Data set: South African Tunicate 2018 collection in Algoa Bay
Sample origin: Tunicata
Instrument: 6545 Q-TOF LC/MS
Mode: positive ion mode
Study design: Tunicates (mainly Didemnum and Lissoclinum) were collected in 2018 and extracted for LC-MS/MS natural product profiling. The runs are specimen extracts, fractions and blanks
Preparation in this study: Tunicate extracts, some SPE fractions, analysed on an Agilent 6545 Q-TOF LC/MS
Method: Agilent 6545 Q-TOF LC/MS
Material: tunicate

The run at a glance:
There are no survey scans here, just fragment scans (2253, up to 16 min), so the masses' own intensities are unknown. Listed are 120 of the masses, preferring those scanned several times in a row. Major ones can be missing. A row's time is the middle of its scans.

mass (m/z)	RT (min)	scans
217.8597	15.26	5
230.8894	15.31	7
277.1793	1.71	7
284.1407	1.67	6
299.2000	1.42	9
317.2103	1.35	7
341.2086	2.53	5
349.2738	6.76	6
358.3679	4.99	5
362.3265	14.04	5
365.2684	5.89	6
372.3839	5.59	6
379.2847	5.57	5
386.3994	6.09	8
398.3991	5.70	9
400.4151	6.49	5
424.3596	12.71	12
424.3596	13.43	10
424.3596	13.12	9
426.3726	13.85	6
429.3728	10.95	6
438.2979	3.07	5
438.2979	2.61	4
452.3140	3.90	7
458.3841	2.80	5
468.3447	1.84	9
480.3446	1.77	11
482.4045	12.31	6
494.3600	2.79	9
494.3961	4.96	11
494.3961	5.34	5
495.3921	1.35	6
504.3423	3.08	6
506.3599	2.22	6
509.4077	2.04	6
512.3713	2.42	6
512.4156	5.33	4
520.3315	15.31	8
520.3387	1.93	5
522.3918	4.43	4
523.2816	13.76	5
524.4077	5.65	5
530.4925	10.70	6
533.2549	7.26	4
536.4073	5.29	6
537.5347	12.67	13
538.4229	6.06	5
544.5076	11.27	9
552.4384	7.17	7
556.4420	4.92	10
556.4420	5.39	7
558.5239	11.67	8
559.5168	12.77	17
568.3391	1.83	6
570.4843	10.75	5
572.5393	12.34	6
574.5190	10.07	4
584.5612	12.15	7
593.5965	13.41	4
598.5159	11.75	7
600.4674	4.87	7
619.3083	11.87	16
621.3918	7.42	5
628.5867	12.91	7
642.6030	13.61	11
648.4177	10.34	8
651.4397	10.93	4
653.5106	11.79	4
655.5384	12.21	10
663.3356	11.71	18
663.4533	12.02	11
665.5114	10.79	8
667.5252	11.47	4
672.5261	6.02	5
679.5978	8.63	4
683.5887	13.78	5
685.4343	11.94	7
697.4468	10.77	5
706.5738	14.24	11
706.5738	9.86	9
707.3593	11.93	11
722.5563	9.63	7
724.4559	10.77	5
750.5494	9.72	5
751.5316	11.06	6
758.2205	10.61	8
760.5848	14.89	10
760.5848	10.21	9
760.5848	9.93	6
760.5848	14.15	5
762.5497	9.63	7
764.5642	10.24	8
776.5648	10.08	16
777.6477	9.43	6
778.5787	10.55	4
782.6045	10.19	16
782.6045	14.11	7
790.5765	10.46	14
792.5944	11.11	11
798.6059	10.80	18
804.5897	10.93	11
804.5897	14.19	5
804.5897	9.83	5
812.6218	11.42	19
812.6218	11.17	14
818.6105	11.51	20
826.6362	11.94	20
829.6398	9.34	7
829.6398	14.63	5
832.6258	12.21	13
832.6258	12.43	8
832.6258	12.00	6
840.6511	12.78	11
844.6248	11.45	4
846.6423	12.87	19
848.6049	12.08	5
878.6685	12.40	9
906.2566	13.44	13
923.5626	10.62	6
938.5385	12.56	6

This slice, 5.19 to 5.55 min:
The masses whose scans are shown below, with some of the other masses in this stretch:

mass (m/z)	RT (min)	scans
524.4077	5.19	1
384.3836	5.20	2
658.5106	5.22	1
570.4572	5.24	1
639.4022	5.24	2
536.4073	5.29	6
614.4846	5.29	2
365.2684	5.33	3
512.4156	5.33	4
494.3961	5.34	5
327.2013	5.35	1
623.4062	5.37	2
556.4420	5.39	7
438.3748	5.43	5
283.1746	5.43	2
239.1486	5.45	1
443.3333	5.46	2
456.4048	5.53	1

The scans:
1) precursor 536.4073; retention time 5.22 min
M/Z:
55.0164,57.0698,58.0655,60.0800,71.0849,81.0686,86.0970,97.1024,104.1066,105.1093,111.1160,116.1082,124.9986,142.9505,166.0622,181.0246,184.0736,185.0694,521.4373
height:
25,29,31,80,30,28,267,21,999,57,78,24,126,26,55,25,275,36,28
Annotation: Likely the lipid LPC O-20:1 (C28H58NO6P, [M+H]+).
Peaks:
- 184.0736 = C5H15NO4P+
- 166.0622 = C5H13NO3P+
- 124.9986 = C2H6O4P+
- 111.1160 = C8H15+
- 104.1066 = C5H14NO+
- 86.0970 = C5H12N+
- 60.0800 = C3H10N+

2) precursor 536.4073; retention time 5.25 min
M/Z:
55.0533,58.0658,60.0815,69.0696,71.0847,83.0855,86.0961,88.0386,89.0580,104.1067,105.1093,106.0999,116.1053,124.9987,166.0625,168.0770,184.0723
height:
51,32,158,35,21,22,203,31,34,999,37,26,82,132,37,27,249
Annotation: Likely the lipid LPC O-20:1 (C28H58NO6P, [M+H]+).
Peaks:
- 184.0723 = C5H15NO4P+
- 124.9987 = C2H6O4P+
- 104.1067 = C5H14NO+
- 86.0961 = C5H12N+
- 60.0815 = C3H10N+
- 55.0533 = C4H7+

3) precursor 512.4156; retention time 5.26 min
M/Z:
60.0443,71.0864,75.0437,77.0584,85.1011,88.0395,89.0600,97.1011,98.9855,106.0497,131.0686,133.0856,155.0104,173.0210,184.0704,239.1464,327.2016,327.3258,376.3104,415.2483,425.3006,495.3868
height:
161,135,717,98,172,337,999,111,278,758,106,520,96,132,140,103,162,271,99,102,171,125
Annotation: Best ion formula, uncertain: C26H58NO8+.
Peaks:
- 495.3868 = C26H55O8+ loss of NH3
- 327.2016 = C14H31O8+ loss of C12H27N
- 133.0856 = C6H13O3+
- 97.1011 = C7H13+
- 89.0600 = C4H9O2+
- 85.1011 = C6H13+
- 75.0437 = C3H7O2+

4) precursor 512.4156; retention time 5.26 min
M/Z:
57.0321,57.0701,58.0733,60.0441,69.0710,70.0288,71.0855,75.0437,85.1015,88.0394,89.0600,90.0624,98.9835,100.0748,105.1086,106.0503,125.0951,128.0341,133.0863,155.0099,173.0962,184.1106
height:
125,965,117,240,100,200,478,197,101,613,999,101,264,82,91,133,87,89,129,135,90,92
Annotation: Best ion formula, uncertain: C26H58NO8+.
Peaks:
- 184.1106 = C13H14N+
- 173.0962 = C12H13O+
- 133.0863 = C6H13O3+
- 125.0951 = C8H13O+
- 89.0600 = C4H9O2+
- 85.1015 = C6H13+
- 75.0437 = C3H7O2+
- 71.0855 = C5H11+
- 57.0701 = C4H9+

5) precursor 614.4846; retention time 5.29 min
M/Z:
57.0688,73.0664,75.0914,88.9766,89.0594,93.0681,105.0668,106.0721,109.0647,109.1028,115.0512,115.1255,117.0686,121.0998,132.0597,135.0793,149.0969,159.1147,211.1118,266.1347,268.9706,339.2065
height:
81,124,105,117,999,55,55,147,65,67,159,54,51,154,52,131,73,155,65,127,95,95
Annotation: Best ion formula, uncertain: C31H68NO10+. Likely class: Organooxygen compounds.
Peaks:
- 211.1118 = C15H15O+
- 135.0793 = C9H11O+
- 121.0998 = C9H13+
- 117.0686 = C9H9+
- 109.0647 = C7H9O+
- 89.0594 = C4H9O2+
- 57.0688 = C4H9+
Candidates for C31H64O10 [M+NH4]+, with the chance of each:
- CCCCCCCCCCCCCOCCOCCOCCOCCOCCOCCOCCOCCOCCO: 0.14
- not listed: 0.86

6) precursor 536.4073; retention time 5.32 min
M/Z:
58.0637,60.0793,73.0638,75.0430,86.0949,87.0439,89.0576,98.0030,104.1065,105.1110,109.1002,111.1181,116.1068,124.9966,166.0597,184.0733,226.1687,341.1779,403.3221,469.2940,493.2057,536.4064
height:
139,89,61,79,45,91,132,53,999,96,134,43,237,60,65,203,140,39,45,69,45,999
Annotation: Likely the lipid LPC O-20:1 (C28H58NO6P, [M+H]+).
Peaks:
- 536.4064 = C28H59NO6P+ (precursor)
- 184.0733 = C5H15NO4P+
- 116.1068 = C6H14NO+
- 109.1002 = C8H13+
- 104.1065 = C5H14NO+
- 87.0439 = C4H7O2+
- 75.0430 = C3H7O2+
- 73.0638 = C4H9O+

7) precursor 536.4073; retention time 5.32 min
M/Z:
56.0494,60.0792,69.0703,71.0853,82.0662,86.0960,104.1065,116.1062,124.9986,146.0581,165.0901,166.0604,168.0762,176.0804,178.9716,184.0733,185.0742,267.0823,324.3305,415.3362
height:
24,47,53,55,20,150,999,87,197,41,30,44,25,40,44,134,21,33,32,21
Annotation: Likely the lipid LPC O-20:1 (C28H58NO6P, [M+H]+).
Peaks:
- 184.0733 = C5H15NO4P+
- 124.9986 = C2H6O4P+
- 116.1062 = C6H14NO+
- 104.1065 = C5H14NO+
- 86.0960 = C5H12N+
- 71.0853 = C5H11+
- 69.0703 = C5H9+

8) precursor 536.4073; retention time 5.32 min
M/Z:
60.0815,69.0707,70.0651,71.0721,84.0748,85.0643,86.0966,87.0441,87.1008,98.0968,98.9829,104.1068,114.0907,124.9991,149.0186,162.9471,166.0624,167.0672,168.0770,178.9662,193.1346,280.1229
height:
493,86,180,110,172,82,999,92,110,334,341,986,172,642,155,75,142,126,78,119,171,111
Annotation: Likely formula C28H58NO6P ([M+H]+, ion C28H59NO6P+).
Peaks:
- 168.0770 = C5H15NO3P+
- 166.0624 = C5H13NO3P+
- 124.9991 = C2H6O4P+
- 114.0907 = C6H12NO+
- 104.1068 = C5H14NO+
- 98.9829 = H4O4P+
- 98.0968 = C6H12N+
- 87.0441 = C4H7O2+
- 86.0966 = C5H12N+
- 85.0643 = C5H9O+
- 70.0651 = C4H8N+
- 60.0815 = C3H10N+
Candidates for C28H58NO6P [M+H]+, with the chance of each:
- CCCCCCCCCCCCCCCCCCOCC(CP(=O)([O-])OCC[N+](C)(C)C)OC(C)=O: 0.06
- CCCCCCCCCCCCC=CCCCCCOCC(COP(=O)([O-])OCC[N+](C)(C)C)OC: 0.05
- not listed: 0.89

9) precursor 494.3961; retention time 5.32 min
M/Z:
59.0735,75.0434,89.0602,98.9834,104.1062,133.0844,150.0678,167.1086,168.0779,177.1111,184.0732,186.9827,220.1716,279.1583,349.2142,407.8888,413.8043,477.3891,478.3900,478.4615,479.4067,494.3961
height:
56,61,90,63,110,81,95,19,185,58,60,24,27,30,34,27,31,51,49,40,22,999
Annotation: Best ion formula, uncertain: C26H57NO5P+.
Peaks:
- 494.3961 = C26H57NO5P+ (precursor)
- 184.0732 = C5H15NO4P+
- 168.0779 = C5H15NO3P+
- 104.1062 = C5H14NO+
- 98.9834 = H4O4P+
- 75.0434 = C3H7O2+

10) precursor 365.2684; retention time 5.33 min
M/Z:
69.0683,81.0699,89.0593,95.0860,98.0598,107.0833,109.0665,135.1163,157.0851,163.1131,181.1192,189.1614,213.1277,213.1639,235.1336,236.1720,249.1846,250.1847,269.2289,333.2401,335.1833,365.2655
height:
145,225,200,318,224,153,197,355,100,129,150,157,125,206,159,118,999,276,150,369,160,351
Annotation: Ion formula C22H37O4+; adduct and structure open.
Peaks:
- 365.2655 = C22H37O4+ (precursor)
- 333.2401 = C21H33O3+ loss of CH4O
- 249.1846 = C16H25O2+ loss of C6H12O2
- 157.0851 = C8H13O3+
- 135.1163 = C10H15+
- 95.0860 = C7H11+
- 81.0699 = C6H9+
Candidates for C22H36O4 [M+H]+, with the chance of each:
- 6-O-Acetylaustroinulin, C=CC(C)=CCC1C(C)(O)C(O)C(OC(C)=O)C2C(C)(C)CCCC21C: 0.14
- CC(=O)OCC1(O)CC23CCC4C(C)(C)C(O)CCC4(C)C2CCC1C3: 0.08
- not listed: 0.78

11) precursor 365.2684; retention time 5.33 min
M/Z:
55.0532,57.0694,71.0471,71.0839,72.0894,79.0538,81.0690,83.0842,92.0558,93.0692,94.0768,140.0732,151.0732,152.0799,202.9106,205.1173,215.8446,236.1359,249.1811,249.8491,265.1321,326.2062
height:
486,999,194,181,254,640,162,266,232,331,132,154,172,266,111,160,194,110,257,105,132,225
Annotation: Ion formula C22H37O4+; adduct and structure open.

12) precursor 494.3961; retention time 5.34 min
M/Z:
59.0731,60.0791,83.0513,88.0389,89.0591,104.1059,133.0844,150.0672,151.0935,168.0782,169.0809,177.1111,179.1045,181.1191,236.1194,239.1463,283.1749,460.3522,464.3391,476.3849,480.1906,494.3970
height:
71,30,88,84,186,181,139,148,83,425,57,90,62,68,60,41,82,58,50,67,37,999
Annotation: Best ion formula, uncertain: C26H57NO5P+.
Peaks:
- 494.3970 = C26H57NO5P+ (precursor)
- 476.3849 = C26H55NO4P+ loss of H2O
- 460.3522 = C25H51NO4P+
- 168.0782 = C5H15NO3P+
- 104.1059 = C5H14NO+
- 88.0389 = C3H6NO2+

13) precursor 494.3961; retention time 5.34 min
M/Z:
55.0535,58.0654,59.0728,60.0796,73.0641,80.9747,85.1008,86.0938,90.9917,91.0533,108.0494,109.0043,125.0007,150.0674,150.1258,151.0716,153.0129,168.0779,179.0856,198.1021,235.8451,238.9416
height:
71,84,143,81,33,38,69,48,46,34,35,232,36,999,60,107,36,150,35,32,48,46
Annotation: Best ion formula, uncertain: C26H57NO5P+.
Peaks:
- 168.0779 = C5H15NO3P+
- 109.0043 = C2H6O3P+
- 85.1008 = C6H13+
- 60.0796 = C3H10N+
- 58.0654 = C3H8N+
- 55.0535 = C4H7+
Candidates for C26H57NO5P [M]+, with the chance of each:
- CCCCCCCCCCCCCCCCCCOCC(O)COP(=O)(O)CC[N+](C)(C)C: 0.08
- CCCCCCCCCCCCCCCCOCC(COP(=O)(O)CC[N+](C)(C)C)OCC (in silico): 0.05
- not listed: 0.87

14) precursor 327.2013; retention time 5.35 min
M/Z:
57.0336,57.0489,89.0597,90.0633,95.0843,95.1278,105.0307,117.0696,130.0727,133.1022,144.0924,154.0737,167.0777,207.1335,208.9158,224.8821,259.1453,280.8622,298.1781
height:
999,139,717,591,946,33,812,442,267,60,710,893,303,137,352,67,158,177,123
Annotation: Tentatively heptaethylene glycol, OCCOCCOCCOCCOCCOCCOCCO or a related isomer (C14H30O8, [M+H]+).

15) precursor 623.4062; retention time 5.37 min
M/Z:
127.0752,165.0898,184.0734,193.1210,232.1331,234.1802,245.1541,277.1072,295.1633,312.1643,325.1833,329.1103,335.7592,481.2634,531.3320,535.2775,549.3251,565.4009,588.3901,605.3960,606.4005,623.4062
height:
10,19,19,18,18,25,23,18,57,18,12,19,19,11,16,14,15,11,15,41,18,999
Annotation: Losses from the precursor: H2O to 605.3960. By mass alone: 127.0752 C7H11O2+.

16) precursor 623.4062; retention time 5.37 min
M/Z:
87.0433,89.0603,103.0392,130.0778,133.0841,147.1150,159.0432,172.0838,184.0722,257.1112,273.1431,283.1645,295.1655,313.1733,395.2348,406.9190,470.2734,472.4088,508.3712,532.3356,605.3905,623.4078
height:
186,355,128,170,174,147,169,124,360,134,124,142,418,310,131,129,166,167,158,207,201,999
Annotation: By mass alone: 103.0392 C4H7O3+, 89.0603 C4H9O2+, 87.0433 C4H7O2+. Often a marker: 89.0603 (polyethylene glycol unit); isomers are possible.

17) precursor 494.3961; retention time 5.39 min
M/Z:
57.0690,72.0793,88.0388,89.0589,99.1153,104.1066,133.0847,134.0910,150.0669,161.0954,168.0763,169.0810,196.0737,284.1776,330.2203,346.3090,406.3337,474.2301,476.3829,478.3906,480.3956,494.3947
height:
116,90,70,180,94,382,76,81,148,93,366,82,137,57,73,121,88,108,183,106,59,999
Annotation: Best ion formula, uncertain: C26H57NO5P+. This scan alone may not settle the call.
Peaks:
- 494.3947 = C26H57NO5P+ (precursor)
- 476.3829 = C26H55NO4P+ loss of H2O
- 346.3090 = C23H40NO+
- 196.0737 = C6H15NO4P+
- 161.0954 = C11H13O+
- 104.1066 = C5H14NO+
- 88.0388 = C3H6NO2+
- 57.0690 = C4H9+

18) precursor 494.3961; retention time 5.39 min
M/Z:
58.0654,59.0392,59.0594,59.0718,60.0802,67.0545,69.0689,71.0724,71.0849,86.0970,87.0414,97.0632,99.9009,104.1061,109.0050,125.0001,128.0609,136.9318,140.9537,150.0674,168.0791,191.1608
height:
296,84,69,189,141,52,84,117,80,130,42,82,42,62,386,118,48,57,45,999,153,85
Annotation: Best ion formula, uncertain: C26H57NO5P+.
Peaks:
- 125.0001 = C2H6O4P+
- 109.0050 = C2H6O3P+
- 104.1061 = C5H14NO+
- 86.0970 = C5H12N+
- 71.0849 = C5H11+
- 69.0689 = C5H9+
- 67.0545 = C5H7+
- 60.0802 = C3H10N+
- 58.0654 = C3H8N+
Candidates for C26H57NO5P [M]+, with the chance of each:
- CCCCCCCCCCCCCCCCCCOCC(O)COP(=O)(O)CC[N+](C)(C)C: 0.08
- CCCCCCCCCCCCCCCCOCC(COP(=O)(O)CC[N+](C)(C)C)OCC (in silico): 0.05
- not listed: 0.87

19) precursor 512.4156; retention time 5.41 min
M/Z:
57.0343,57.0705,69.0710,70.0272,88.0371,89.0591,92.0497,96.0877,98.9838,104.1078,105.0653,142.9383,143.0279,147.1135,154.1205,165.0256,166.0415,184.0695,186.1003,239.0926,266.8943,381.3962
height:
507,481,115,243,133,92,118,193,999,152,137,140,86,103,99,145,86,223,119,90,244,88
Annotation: Ion formula C26H58NO8+; adduct and structure open. This scan alone may not settle the call. Much of the strong signal is not assigned to this ion.

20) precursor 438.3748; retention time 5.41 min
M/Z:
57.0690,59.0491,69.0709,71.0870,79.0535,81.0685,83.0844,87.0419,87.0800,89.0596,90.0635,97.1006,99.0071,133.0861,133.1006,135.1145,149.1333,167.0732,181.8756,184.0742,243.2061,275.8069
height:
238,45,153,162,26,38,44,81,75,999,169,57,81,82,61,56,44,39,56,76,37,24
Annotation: By mass alone: 133.1006 C10H13+, 133.0861 C6H13O3+, 99.0071 C4H3O3+, 97.1006 C7H13+, 89.0596 C4H9O2+, 57.0690 C4H9+. Often a marker: 89.0596 (polyethylene glycol unit); isomers are possible.

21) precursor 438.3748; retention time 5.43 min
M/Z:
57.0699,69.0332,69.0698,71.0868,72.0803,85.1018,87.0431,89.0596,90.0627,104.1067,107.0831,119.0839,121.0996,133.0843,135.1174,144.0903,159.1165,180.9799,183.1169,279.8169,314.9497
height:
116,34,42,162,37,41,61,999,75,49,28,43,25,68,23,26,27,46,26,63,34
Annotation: By mass alone: 89.0596 C4H9O2+, 87.0431 C4H7O2+, 57.0699 C4H9+. Often a marker: 89.0596 (polyethylene glycol unit); isomers are possible.

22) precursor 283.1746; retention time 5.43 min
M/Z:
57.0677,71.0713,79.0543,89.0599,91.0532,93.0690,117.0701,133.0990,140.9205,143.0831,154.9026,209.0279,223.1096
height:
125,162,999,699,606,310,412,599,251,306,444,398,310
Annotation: Tentatively Hexaethylene glycol, OCCOCCOCCOCCOCCOCCO or a related isomer (C12H26O7, [M+H]+).
Peaks:
- 117.0701 = C9H9+
- 93.0690 = C7H9+
- 91.0532 = C7H7+
- 89.0599 = C4H9O2+ loss of C8H18O5
- 79.0543 = C6H7+
Candidates for C12H26O7 [M+H]+, with the chance of each:
- Hexaethylene glycol, OCCOCCOCCOCCOCCOCCO: 0.45
- not listed: 0.55

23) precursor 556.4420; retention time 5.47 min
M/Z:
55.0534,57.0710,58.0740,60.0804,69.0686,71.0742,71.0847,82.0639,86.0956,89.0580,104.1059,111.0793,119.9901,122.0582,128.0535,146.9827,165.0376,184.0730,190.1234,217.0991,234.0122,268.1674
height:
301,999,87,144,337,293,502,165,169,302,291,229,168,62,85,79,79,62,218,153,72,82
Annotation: Ion formula C28H62NO9+; adduct and structure open.

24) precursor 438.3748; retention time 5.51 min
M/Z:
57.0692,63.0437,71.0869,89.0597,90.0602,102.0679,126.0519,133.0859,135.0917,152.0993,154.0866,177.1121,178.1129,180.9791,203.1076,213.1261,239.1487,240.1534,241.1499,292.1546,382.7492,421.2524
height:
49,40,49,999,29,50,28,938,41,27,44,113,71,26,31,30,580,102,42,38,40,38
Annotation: By mass alone: 133.0859 C6H13O3+, 89.0597 C4H9O2+. Often a marker: 133.0859 (polyethylene glycol unit), 89.0597 (polyethylene glycol unit); isomers are possible.

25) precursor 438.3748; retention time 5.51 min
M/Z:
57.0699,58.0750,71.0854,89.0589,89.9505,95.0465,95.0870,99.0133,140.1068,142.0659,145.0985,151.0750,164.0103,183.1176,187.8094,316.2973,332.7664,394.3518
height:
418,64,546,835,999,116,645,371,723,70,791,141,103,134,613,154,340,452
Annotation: By mass alone: 140.1068 C8H14NO+, 89.0589 C4H9O2+, 71.0854 C5H11+, 57.0699 C4H9+. Often a marker: 89.0589 (polyethylene glycol unit); isomers are possible.

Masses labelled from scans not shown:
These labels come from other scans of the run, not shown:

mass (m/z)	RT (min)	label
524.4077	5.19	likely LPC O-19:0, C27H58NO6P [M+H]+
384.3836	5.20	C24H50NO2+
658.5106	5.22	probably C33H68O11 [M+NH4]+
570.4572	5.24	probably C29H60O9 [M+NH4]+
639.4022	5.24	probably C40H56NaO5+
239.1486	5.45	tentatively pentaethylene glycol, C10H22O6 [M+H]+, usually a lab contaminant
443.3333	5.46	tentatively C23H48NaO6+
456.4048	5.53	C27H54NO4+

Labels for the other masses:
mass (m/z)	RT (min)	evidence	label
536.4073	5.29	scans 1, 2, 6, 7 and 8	likely LPC O-20:1, C28H58NO6P [M+H]+
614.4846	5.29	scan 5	tentatively C31H68NO10+
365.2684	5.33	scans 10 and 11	C22H37O4+
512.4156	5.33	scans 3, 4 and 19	tentatively C26H58NO8+
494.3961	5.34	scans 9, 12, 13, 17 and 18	tentatively C26H57NO5P+
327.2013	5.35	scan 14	tentatively heptaethylene glycol or an isomer, C14H30O8 [M+H]+, usually a lab contaminant
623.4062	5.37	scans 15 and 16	unknown
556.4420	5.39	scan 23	probably C28H62NO9+
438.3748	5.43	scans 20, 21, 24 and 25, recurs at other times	unknown (perhaps background, or a peak's tail)
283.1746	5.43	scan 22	tentatively Hexaethylene glycol or an isomer, C12H26O7 [M+H]+, usually a lab contaminant